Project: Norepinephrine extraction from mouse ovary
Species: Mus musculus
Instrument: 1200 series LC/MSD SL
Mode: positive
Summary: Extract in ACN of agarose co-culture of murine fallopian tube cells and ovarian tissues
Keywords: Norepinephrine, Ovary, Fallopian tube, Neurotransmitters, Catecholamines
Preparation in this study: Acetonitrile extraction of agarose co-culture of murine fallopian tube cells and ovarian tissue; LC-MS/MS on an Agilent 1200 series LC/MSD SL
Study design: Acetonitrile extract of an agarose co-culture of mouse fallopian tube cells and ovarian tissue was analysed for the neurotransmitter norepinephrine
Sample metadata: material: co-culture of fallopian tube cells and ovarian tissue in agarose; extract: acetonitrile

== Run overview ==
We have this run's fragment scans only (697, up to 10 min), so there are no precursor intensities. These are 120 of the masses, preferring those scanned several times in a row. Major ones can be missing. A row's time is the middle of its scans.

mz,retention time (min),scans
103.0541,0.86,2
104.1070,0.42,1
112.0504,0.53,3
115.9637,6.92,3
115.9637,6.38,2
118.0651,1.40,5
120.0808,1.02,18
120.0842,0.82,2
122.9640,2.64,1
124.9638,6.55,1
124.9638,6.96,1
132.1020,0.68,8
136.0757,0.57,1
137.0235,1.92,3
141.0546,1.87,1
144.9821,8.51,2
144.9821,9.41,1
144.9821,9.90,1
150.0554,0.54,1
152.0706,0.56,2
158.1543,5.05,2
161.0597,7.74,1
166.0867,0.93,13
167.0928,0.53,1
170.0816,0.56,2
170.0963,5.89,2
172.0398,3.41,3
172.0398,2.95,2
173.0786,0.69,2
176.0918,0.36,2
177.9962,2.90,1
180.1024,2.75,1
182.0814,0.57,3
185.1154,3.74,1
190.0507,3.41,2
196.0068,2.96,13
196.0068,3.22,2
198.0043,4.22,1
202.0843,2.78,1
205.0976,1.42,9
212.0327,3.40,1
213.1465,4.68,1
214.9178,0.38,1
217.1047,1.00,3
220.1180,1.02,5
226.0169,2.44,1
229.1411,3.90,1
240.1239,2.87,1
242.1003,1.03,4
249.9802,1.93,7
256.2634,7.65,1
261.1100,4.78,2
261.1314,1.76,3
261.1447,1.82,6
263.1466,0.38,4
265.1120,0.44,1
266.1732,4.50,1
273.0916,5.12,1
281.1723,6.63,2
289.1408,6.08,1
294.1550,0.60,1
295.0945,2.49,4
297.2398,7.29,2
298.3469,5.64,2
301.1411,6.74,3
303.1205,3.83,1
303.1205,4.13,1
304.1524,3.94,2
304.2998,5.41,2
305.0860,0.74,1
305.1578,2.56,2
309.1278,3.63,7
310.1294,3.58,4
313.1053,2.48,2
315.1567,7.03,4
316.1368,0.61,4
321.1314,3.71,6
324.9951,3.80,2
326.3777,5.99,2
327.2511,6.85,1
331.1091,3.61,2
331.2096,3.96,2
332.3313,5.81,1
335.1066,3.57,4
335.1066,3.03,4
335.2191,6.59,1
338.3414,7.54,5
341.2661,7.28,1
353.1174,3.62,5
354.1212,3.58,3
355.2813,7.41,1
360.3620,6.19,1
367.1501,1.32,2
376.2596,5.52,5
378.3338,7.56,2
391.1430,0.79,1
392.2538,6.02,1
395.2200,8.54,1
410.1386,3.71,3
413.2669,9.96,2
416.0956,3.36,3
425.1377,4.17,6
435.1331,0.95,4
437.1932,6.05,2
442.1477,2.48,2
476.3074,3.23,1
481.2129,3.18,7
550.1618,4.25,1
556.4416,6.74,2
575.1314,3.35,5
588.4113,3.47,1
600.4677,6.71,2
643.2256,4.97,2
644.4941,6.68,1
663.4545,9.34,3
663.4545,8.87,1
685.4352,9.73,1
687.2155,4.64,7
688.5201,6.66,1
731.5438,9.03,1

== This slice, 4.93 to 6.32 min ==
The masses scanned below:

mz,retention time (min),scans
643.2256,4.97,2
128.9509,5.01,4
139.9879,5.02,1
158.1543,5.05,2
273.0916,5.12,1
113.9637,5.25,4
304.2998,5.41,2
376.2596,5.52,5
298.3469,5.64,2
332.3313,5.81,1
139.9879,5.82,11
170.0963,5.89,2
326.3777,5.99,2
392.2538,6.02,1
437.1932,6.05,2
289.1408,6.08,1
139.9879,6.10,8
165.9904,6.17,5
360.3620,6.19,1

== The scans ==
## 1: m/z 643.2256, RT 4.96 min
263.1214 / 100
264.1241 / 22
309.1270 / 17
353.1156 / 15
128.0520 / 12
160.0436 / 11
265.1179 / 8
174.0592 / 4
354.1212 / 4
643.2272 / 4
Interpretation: Ion formula probably C31H39N4O7S2+. Estimated probability 0.80.
Annotated peaks: m/z 128.0520 C6H10NS+; m/z 174.0592 C7H12NO2S+; m/z 263.1214 C14H19N2OS+; m/z 265.1179 C13H17N2O4+; m/z 643.2272 precursor
Chance of each structure for C31H38N4O7S2 [M+H]+: CC1(C)SC(C(NC(=O)Cc2ccccc2)C(=O)O)NC1C(=O)N1C(CNC(=O)Cc2ccccc2)SC(C)(C)C1C(=O)O: 0.10; other: 0.90

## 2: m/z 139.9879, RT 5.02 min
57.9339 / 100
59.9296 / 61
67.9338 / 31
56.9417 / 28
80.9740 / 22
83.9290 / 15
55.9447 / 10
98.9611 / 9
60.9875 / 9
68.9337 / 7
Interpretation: Likely inorganic or metal-containing ion. Estimated probability 0.80.

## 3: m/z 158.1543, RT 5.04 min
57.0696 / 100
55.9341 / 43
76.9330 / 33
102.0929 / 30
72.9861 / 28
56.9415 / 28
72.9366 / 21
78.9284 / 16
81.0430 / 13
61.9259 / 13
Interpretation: Composition C9H20NO+; not identified further. Much of the strong signal is not assigned to this ion.

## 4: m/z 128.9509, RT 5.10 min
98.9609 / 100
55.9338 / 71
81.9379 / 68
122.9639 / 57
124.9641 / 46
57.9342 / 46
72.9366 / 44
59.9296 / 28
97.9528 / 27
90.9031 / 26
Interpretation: Likely inorganic or metal-containing ion. Estimated probability 0.80.

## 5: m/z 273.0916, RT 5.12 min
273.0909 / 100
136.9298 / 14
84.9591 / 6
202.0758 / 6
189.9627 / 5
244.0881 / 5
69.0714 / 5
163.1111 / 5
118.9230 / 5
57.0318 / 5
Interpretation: Ion formula probably C19H13O2+.

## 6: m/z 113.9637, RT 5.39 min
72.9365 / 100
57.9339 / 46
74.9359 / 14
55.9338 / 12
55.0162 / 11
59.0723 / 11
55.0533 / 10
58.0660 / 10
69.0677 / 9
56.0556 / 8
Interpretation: Likely inorganic or metal-containing ion. This scan alone may not settle the call. Estimated probability 0.70.

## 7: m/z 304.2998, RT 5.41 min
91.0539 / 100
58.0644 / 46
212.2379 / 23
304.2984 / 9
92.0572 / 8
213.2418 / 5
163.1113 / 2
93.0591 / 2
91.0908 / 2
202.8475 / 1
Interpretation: Benzododecinium, CCCCCCCCCCCC[N+](C)(C)Cc1ccccc1 or a close isomer (C21H38N, [M]+). Estimated probability 0.96.
Annotated peaks: m/z 58.0644 C3H8N+; m/z 91.0539 C7H7+; m/z 212.2379 C14H30N+ loss of C7H8; m/z 304.2984 precursor

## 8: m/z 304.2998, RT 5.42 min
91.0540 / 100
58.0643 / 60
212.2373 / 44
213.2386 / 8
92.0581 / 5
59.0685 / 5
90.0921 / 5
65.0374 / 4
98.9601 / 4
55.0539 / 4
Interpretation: Benzododecinium, CCCCCCCCCCCC[N+](C)(C)Cc1ccccc1 or a close isomer (C21H38N, [M]+). Estimated probability 0.94.
Annotated peaks: m/z 58.0643 C3H8N+; m/z 65.0374 C5H5+; m/z 91.0540 C7H7+; m/z 212.2373 C14H30N+ loss of C7H8

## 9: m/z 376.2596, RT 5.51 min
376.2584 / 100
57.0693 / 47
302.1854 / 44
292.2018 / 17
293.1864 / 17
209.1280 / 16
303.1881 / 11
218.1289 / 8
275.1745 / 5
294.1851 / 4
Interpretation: Likely CC(C)(C)C(=O)Nc1cc(NC(=O)C(C)(C)C)cc(NC(=O)C(C)(C)C)c1 (C21H33N3O3, [M+H]+). Estimated probability 0.73.
Annotated peaks: m/z 57.0693 C4H9+ from *C(C)(C)C; m/z 209.1280 C11H17N2O2+ loss of C10H17NO; m/z 218.1289 C12H16N3O+ loss of C9H18O2; m/z 275.1745 C16H23N2O2+ from *c1cc(NC(=O)C(C)(C)C)cc(NC(=O)C(C)(C)C)c1; m/z 292.2018 C16H26N3O2+ from *Nc1cc(NC(=O)C(C)(C)C)cc(NC(=O)C(C)(C)C)c1; m/z 293.1864 C16H25N2O3+ loss of C5H9N; m/z 294.1851 C20H24NO+; m/z 302.1854 C17H24N3O2+ loss of C4H10O; m/z 376.2584 precursor
Chance of each structure for C21H33N3O3 [M+H]+: CC(C)(C)C(=O)Nc1cc(NC(=O)C(C)(C)C)cc(NC(=O)C(C)(C)C)c1: 0.73; other: 0.27

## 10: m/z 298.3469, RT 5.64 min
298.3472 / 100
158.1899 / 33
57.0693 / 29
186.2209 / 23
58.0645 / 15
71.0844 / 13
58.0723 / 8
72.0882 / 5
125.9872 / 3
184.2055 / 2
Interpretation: Composition C20H44N+; not identified further. Estimated probability 1.00.
Annotated peaks: m/z 57.0693 C4H9+; m/z 58.0645 C3H8N+; m/z 71.0844 C5H11+; m/z 158.1899 C10H24N+ loss of C10H20; m/z 184.2055 C12H26N+ loss of C8H18; m/z 186.2209 C12H28N+ loss of C8H16; m/z 298.3472 precursor

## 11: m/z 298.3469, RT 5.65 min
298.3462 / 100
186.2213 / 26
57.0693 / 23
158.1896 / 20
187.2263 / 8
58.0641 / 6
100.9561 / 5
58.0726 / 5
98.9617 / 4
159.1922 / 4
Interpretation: Composition C20H44N+; not identified further. Estimated probability 1.00.
Annotated peaks: m/z 57.0693 C4H9+; m/z 58.0641 C3H8N+; m/z 158.1896 C10H24N+ loss of C10H20; m/z 186.2213 C12H28N+ loss of C8H16; m/z 298.3462 precursor

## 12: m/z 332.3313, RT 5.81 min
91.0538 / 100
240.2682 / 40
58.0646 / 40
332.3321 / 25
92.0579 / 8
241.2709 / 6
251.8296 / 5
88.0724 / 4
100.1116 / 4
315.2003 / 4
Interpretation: Benzyl-dimethyl-tetradecylammonium, CCCCCCCCCCCCCC[N+](C)(C)Cc1ccccc1 or a close isomer (C23H42N, [M]+). Estimated probability 0.95.
Annotated peaks: m/z 58.0646 C3H8N+; m/z 91.0538 C7H7+; m/z 100.1116 C6H14N+; m/z 240.2682 C16H34N+ loss of C7H8; m/z 332.3321 precursor

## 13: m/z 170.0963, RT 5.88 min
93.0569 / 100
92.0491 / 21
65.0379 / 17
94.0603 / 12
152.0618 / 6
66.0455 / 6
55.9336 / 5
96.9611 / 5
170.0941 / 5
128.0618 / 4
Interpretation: Composition C12H12N+; not identified further. Estimated probability 1.00. Likely class: Benzene and substituted derivatives.
Annotated peaks: m/z 65.0379 C5H5+ loss of C7H7N; m/z 92.0491 C6H6N+ loss of C6H6; m/z 93.0569 C6H7N+•

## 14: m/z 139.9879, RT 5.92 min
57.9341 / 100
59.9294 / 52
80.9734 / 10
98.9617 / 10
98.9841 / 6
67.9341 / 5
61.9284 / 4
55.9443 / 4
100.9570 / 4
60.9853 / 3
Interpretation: Likely inorganic or metal-containing ion. Estimated probability 0.80.

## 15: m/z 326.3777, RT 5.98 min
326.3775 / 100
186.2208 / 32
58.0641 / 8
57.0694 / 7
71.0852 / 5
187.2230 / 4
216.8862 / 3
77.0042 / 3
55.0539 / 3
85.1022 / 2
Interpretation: Composition C22H48N+; not identified further. Estimated probability 0.95. Likely class: Organonitrogen compounds. This scan alone may not settle the call.
Annotated peaks: m/z 55.0539 C4H7+; m/z 57.0694 C4H9+; m/z 58.0641 C3H8N+; m/z 71.0852 C5H11+; m/z 186.2208 C12H28N+ loss of C10H20; m/z 326.3775 precursor

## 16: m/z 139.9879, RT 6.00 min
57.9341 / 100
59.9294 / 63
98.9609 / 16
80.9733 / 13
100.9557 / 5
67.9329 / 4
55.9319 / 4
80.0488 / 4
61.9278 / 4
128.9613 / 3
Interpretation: Likely inorganic or metal-containing ion. Estimated probability 0.80.

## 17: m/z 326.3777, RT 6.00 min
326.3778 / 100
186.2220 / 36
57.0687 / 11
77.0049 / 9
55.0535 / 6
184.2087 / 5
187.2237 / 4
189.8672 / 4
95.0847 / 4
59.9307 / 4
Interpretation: Composition C22H48N+; not identified further. Estimated probability 0.97. Likely class: Organonitrogen compounds.
Annotated peaks: m/z 55.0535 C4H7+; m/z 57.0687 C4H9+; m/z 186.2220 C12H28N+ loss of C10H20; m/z 326.3778 precursor

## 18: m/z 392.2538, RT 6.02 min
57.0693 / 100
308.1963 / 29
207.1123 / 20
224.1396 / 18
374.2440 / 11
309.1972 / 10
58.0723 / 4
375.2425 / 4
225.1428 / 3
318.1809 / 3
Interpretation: C21H34N3O4+; most likely C21H33N3O4 as [M+H]+. No structure assigned. Estimated probability 0.74.
Annotated peaks: m/z 57.0693 C4H9+; m/z 207.1123 C11H15N2O2+ loss of C10H19NO2; m/z 224.1396 C11H18N3O2+ loss of C10H16O2; m/z 308.1963 C16H26N3O3+ loss of C5H8O; m/z 374.2440 C21H32N3O3+ loss of H2O
Chance of each structure for C21H33N3O4 [M+H]+: CC(C)(C)C(=O)Nc1cc(NC(=O)C(C)(C)C)c(O)c(NC(=O)C(C)(C)C)c1 (in silico): 0.19; other: 0.81

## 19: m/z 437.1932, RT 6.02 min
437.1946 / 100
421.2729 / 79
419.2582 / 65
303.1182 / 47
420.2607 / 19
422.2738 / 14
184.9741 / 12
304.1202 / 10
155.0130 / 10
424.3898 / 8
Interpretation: Ion formula probably C24H30NaO6+. This spectrum alone may not be enough to confirm it. Much of the strong signal is not assigned to this ion.

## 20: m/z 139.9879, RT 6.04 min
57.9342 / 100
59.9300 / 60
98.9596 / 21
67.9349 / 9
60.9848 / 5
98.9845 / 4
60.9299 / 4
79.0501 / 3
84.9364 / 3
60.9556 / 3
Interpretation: Likely inorganic or metal-containing ion. Estimated probability 0.80.

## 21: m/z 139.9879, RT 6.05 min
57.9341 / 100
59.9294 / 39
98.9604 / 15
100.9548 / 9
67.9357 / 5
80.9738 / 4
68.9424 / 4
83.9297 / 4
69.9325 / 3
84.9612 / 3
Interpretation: Likely inorganic or metal-containing ion. Estimated probability 0.80.

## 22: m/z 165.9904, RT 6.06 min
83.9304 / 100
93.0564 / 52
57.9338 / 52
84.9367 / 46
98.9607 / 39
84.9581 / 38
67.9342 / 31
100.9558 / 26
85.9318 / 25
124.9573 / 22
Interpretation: Likely inorganic or metal-containing ion. Estimated probability 0.80.

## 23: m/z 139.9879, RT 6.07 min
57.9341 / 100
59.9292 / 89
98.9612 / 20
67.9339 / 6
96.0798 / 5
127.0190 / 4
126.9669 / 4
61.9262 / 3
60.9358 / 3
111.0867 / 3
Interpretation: Likely inorganic or metal-containing ion. Estimated probability 0.80.

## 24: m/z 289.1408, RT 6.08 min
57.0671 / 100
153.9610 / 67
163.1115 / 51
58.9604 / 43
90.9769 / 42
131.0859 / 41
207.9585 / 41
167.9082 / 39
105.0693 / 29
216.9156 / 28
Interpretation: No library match. Formula: undetermined. Fragments with one fitting formula: 131.0859 C10H11+, 105.0693 C8H9+.

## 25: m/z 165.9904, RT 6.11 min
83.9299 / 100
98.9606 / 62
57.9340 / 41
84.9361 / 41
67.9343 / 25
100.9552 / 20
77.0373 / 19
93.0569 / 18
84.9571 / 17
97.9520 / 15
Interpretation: Likely inorganic or metal-containing ion. Estimated probability 0.80.

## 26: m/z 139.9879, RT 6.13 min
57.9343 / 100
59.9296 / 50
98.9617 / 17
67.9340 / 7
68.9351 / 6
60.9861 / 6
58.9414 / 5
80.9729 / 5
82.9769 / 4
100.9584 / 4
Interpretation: Likely inorganic or metal-containing ion. Estimated probability 0.80.

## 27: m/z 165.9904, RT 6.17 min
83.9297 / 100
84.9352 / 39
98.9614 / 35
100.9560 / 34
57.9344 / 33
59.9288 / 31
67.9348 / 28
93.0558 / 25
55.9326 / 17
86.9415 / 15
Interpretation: Likely inorganic or metal-containing ion. Estimated probability 0.80.

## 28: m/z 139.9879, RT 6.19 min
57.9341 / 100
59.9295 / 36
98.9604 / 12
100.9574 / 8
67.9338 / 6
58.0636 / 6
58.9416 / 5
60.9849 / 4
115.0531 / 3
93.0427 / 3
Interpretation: Likely inorganic or metal-containing ion. Estimated probability 0.80.

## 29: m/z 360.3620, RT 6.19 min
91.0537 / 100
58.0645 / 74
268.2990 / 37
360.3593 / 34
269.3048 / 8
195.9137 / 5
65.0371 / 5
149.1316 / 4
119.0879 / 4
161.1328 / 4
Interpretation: Cetalkonium, CCCCCCCCCCCCCCCC[N+](C)(C)Cc1ccccc1 or a close isomer (C25H46N, [M]+). Estimated probability 0.94. Likely class: Benzene and substituted derivatives.
Annotated peaks: m/z 58.0645 C3H8N+; m/z 91.0537 C7H7+; m/z 149.1316 C11H17+; m/z 268.2990 C18H38N+ loss of C7H8; m/z 360.3593 precursor

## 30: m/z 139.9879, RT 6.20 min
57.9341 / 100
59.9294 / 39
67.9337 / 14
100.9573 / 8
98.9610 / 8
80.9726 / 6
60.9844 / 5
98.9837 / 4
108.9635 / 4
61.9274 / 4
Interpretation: Likely inorganic or metal-containing ion. Estimated probability 0.80.

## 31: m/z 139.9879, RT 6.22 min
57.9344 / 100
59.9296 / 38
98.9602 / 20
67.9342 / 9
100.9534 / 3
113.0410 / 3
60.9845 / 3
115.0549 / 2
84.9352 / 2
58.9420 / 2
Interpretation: Likely inorganic or metal-containing ion. Estimated probability 0.80.

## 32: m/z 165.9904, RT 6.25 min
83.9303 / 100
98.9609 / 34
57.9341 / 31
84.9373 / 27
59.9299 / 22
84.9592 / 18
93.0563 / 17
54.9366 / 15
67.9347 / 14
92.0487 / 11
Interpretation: Likely inorganic or metal-containing ion. Estimated probability 0.80.

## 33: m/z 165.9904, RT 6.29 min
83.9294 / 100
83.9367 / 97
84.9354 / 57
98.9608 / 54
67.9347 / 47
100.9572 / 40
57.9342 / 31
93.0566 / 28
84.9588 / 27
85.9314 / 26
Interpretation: Likely inorganic or metal-containing ion. Estimated probability 0.80.

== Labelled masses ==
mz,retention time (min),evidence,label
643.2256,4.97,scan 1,tentatively C31H39N4O7S2+
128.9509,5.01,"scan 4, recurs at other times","probably an inorganic or metal-containing ion (perhaps background, or a peak's tail)"
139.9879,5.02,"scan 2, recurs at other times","probably an inorganic or metal-containing ion (perhaps background, or a peak's tail)"
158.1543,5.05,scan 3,probably C9H20NO+ (the spectrum may be mixed)
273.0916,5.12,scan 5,tentatively C19H13O2+
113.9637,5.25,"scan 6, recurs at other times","probably an inorganic or metal-containing ion (perhaps background, or a peak's tail)"
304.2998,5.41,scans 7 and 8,"Benzododecinium or an isomer, C21H38N [M]+, usually a lab contaminant"
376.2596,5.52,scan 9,"likely CC(C)(C)C(=O)Nc1cc(NC(=O)C(C)(C)C)cc(NC(=O)C(C)(C)C)c1, C21H33N3O3 [M+H]+, usually a lab contaminant"
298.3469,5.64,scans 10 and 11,C20H44N+
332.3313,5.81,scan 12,"Benzyl-dimethyl-tetradecylammonium or an isomer, C23H42N [M]+, usually a lab contaminant"
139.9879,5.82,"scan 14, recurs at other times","probably an inorganic or metal-containing ion (perhaps background, or a peak's tail)"
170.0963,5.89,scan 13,C12H12N+
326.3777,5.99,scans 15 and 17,probably C22H48N+
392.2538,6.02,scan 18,probably C21H33N3O4 [M+H]+
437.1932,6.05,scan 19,tentatively C24H30NaO6+ (the spectrum may be mixed)
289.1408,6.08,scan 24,unknown
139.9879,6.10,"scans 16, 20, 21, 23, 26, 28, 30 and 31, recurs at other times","probably an inorganic or metal-containing ion (perhaps background, or a peak's tail)"
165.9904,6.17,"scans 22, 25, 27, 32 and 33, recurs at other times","probably an inorganic or metal-containing ion (perhaps background, or a peak's tail)"
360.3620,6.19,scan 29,"Cetalkonium or an isomer, C25H46N [M]+, usually a lab contaminant"